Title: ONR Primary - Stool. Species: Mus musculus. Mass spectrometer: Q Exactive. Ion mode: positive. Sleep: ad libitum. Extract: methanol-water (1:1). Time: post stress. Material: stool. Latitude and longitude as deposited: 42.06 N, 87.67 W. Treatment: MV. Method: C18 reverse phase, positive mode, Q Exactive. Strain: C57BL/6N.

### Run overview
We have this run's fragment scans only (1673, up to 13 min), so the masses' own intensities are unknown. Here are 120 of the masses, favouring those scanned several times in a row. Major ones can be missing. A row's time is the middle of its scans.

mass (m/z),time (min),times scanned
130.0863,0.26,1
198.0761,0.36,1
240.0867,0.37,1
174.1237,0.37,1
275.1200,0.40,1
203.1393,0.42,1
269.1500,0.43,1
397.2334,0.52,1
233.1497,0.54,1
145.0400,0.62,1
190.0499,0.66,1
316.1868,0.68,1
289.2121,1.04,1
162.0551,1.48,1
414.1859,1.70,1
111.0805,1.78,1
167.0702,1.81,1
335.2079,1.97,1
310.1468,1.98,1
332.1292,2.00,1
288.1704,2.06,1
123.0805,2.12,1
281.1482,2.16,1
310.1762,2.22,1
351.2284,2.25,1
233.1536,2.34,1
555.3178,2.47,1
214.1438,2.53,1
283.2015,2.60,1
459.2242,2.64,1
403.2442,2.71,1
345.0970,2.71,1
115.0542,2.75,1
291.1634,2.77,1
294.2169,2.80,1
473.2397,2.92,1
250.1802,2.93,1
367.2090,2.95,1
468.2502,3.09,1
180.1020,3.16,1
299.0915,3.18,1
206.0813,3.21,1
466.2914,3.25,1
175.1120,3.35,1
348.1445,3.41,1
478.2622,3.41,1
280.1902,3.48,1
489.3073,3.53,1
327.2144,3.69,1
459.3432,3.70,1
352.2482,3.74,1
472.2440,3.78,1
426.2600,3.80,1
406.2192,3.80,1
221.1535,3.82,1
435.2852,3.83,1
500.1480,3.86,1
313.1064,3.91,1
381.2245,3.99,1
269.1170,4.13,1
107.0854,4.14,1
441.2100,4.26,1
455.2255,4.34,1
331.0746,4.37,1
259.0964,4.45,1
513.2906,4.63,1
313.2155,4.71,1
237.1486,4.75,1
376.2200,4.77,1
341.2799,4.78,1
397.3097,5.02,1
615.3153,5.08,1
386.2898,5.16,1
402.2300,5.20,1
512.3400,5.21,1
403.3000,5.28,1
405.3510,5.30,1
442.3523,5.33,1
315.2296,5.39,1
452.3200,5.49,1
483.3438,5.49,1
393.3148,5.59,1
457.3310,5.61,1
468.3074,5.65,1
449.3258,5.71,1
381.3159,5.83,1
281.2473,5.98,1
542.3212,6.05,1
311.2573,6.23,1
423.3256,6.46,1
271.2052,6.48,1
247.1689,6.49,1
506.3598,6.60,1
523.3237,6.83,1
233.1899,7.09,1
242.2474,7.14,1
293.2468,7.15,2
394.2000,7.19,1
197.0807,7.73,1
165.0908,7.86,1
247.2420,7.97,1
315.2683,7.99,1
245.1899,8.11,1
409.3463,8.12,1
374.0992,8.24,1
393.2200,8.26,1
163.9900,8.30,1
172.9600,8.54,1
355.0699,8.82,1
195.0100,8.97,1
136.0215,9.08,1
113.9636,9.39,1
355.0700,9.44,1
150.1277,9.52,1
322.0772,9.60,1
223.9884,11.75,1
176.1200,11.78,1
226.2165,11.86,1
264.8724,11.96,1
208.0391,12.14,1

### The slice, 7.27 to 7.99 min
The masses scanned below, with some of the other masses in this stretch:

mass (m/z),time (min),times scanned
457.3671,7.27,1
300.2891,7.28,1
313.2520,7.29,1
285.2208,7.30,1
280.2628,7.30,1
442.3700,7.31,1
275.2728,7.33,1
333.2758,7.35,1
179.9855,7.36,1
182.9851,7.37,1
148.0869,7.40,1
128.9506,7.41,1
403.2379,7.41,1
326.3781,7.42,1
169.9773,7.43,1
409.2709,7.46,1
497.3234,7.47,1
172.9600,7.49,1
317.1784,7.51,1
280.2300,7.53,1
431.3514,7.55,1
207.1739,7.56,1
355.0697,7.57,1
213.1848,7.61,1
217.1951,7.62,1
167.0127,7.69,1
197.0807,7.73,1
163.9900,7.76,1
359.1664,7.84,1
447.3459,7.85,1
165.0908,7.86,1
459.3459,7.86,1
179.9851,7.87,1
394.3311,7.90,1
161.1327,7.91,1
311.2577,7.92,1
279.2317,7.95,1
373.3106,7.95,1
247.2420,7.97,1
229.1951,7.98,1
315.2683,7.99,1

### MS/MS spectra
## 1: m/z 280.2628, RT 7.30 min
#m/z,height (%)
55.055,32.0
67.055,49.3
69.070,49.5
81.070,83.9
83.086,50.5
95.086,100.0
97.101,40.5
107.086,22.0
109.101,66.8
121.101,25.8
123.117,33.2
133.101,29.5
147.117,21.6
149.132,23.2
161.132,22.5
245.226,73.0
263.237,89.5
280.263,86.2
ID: Tentatively the lipid FA 18:2 amide (C18H33NO, [M+H]+). Confidence 0.55.
Peaks:
  55.055 C4H7+
  67.055 C5H7+
  69.070 C5H9+
  81.070 C6H9+
  83.086 C6H11+
  95.086 C7H11+
  97.101 C7H13+
  107.086 C8H11+
  109.101 C8H13+
  121.101 C9H13+
  123.117 C9H15+
  133.101 C10H13+
  147.117 C11H15+
  149.132 C11H17+
  245.226 C18H29+
  263.237 C18H31O+
  280.263 C18H34NO+ (precursor)

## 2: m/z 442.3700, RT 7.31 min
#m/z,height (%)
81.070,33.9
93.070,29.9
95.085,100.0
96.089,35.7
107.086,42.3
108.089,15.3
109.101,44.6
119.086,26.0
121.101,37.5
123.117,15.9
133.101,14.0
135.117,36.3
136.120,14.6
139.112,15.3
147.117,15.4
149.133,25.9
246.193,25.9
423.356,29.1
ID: Low-mass fragments fit 149.133 C11H17+, 147.117 C11H15+, 135.117 C10H15+, 133.101 C10H13+, 123.117 C9H15+, 121.101 C9H13+, 119.086 C9H11+, 109.101 C8H13+, 107.086 C8H11+, 95.085 C7H11+, 93.070 C7H9+, 81.070 C6H9+. No confident formula. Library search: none. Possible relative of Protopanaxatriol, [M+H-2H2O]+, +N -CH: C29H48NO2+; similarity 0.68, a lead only.

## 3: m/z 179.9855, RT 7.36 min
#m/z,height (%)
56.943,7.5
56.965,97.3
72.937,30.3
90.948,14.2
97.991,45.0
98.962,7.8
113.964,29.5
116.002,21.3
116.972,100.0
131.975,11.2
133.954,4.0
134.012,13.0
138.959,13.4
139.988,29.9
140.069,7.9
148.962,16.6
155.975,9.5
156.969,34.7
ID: Likely inorganic or metal-containing ion. Confidence 0.80.

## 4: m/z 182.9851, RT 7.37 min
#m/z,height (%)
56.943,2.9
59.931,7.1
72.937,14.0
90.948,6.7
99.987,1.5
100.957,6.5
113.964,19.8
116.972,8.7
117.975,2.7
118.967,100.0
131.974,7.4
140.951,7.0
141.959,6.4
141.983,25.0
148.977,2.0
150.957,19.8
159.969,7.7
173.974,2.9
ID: Likely inorganic or metal-containing ion. Confidence 0.80.

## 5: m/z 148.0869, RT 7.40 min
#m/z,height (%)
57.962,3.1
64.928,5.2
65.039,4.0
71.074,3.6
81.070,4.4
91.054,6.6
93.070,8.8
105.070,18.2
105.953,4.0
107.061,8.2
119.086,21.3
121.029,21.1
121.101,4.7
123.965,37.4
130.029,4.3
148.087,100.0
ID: Best ion formula, uncertain: C8H10N3+.

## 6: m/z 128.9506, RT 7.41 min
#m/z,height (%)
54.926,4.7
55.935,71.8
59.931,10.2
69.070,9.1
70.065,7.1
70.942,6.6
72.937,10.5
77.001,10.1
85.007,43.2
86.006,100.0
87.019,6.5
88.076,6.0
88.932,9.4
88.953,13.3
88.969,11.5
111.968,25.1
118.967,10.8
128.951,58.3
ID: Likely inorganic or metal-containing ion. This scan alone may not settle the call. Confidence 0.78.

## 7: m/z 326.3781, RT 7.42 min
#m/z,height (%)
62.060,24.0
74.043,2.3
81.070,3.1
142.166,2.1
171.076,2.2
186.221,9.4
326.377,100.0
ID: Ion formula C22H48N+; adduct and structure open.

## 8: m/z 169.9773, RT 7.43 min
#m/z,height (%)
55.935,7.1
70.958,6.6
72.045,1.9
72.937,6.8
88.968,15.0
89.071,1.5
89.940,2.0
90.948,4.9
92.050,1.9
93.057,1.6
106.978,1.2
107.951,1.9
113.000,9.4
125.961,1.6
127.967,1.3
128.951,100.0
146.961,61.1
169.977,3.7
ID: Likely inorganic or metal-containing ion. Confidence 0.80.

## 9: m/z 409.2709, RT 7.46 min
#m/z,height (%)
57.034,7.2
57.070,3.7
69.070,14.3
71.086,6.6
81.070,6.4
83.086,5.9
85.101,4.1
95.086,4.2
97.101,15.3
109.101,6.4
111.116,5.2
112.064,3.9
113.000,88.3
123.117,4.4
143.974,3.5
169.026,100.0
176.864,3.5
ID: Likely formula C20H41O6P ([M+H]+, ion C20H42O6P+). Confidence 0.90.
Peaks:
  57.034 C3H5O+
  69.070 C5H9+
  71.086 C5H11+
  81.070 C6H9+
  83.086 C6H11+
  85.101 C6H13+
  95.086 C7H11+
  97.101 C7H13+
  109.101 C8H13+
  111.116 C8H15+
  113.000 CH6O4P+
  123.117 C9H15+
  169.026 C4H10O5P+
Chance of each structure for C20H41O6P [M+H]+:
  CCCCCCCCCCCCCCCC1OCC(COP(=O)(O)OC)O1 (in silico) (19%)
  not listed (81%)

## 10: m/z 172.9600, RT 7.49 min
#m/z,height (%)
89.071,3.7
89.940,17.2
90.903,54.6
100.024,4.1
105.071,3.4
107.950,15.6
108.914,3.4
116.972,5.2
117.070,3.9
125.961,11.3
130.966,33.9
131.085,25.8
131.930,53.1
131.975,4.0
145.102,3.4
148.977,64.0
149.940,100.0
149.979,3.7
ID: Likely inorganic or metal-containing ion. Confidence 0.80.

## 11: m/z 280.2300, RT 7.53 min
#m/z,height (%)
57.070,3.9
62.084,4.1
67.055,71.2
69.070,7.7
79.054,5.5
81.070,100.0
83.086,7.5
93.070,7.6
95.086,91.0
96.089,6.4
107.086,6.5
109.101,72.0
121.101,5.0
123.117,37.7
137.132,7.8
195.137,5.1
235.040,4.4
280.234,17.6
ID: Low-mass fragments fit 79.054 C6H7+, 69.070 C5H9+, 67.055 C5H7+. No confident formula. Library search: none.

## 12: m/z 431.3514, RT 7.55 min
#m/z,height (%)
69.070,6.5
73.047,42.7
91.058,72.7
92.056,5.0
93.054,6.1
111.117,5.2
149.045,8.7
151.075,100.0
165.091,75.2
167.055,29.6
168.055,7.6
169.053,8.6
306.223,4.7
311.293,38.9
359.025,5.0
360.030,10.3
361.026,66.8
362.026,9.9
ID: Best ion formula, uncertain: C28H47O3+. This scan alone may not settle the call. Some main peaks are unassigned, so the spectrum may be mixed.

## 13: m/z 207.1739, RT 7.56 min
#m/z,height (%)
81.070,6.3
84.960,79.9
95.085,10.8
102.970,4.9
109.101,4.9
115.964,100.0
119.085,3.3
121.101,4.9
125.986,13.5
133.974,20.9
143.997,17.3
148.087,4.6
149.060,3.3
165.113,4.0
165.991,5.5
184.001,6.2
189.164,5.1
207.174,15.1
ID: Ion formula C14H23O+; adduct and structure open. This scan alone may not settle the call. Some main peaks are unassigned, so the spectrum may be mixed.

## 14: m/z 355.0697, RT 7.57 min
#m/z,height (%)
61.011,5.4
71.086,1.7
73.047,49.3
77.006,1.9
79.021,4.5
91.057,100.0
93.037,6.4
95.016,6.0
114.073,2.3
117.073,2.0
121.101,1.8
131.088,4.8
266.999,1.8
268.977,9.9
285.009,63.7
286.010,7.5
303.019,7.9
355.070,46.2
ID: Likely siloxane background ion. Confidence 0.95.

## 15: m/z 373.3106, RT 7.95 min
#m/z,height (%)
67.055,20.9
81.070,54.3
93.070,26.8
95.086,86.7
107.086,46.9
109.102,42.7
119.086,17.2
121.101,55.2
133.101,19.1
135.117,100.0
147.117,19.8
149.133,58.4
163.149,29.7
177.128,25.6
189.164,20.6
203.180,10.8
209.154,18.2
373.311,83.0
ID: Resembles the [M+H-H2O]+ spectrum of Lithocholic acid (CC(CCC(=O)O)C1CCC2C3CCC4CC(O)CCC4(C)C3CCC12C, m/z 359.2945); the precursor differs by +CH2. (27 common, 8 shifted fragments) Ion formula C25H41O2+. Likely change: one more CH2 (methylated form or homolog).
Peaks:
  67.055 C5H7+
  81.070 C6H9+
  93.070 C7H9+
  95.086 C7H11+
  107.086 C8H11+
  109.102 C8H13+
  119.086 C9H11+
  121.101 C9H13+
  133.101 C10H13+
  135.117 C10H15+
  147.117 C11H15+
  149.133 C11H17+
  163.149 C12H19+
  189.164 C14H21+
  203.180 C15H23+
  209.154 C13H21O2+
  373.311 C25H41O2+ (precursor)

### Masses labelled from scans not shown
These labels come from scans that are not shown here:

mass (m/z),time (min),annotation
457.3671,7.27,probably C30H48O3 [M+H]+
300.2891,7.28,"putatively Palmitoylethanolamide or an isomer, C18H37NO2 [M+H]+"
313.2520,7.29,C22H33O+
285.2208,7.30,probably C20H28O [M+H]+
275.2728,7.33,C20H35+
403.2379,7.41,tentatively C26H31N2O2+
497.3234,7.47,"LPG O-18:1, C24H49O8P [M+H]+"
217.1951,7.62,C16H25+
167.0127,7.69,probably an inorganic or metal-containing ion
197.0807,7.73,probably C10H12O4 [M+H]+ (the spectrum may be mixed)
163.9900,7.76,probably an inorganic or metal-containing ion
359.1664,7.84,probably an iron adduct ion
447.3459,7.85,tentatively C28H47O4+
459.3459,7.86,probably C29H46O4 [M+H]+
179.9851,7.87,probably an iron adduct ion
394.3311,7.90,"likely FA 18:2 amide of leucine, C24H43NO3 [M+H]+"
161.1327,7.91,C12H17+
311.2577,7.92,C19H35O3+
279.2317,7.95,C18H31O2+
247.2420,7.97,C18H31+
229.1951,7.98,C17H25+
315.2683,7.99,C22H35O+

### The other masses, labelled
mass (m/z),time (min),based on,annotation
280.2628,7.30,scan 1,"tentatively FA 18:2 amide, C18H33NO [M+H]+"
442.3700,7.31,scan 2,unknown
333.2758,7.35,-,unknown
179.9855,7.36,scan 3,probably an inorganic or metal-containing ion
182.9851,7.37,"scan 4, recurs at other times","probably an inorganic or metal-containing ion (perhaps background, or a peak's tail)"
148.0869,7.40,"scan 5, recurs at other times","tentatively C8H10N3+ (perhaps background, or a peak's tail)"
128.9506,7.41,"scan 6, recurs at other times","probably an inorganic or metal-containing ion (perhaps background, or a peak's tail)"
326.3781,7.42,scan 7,probably C22H48N+
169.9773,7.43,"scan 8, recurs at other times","probably an inorganic or metal-containing ion (perhaps background, or a peak's tail)"
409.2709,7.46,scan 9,probably C20H41O6P [M+H]+
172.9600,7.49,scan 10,probably an inorganic or metal-containing ion
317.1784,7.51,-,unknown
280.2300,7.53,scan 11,unknown
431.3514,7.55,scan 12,tentatively C28H47O3+ (the spectrum may be mixed)
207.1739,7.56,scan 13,probably C14H23O+ (the spectrum may be mixed)
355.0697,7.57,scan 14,probably a siloxane background ion
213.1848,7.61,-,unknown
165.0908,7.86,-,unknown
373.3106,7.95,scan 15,C25H41O2+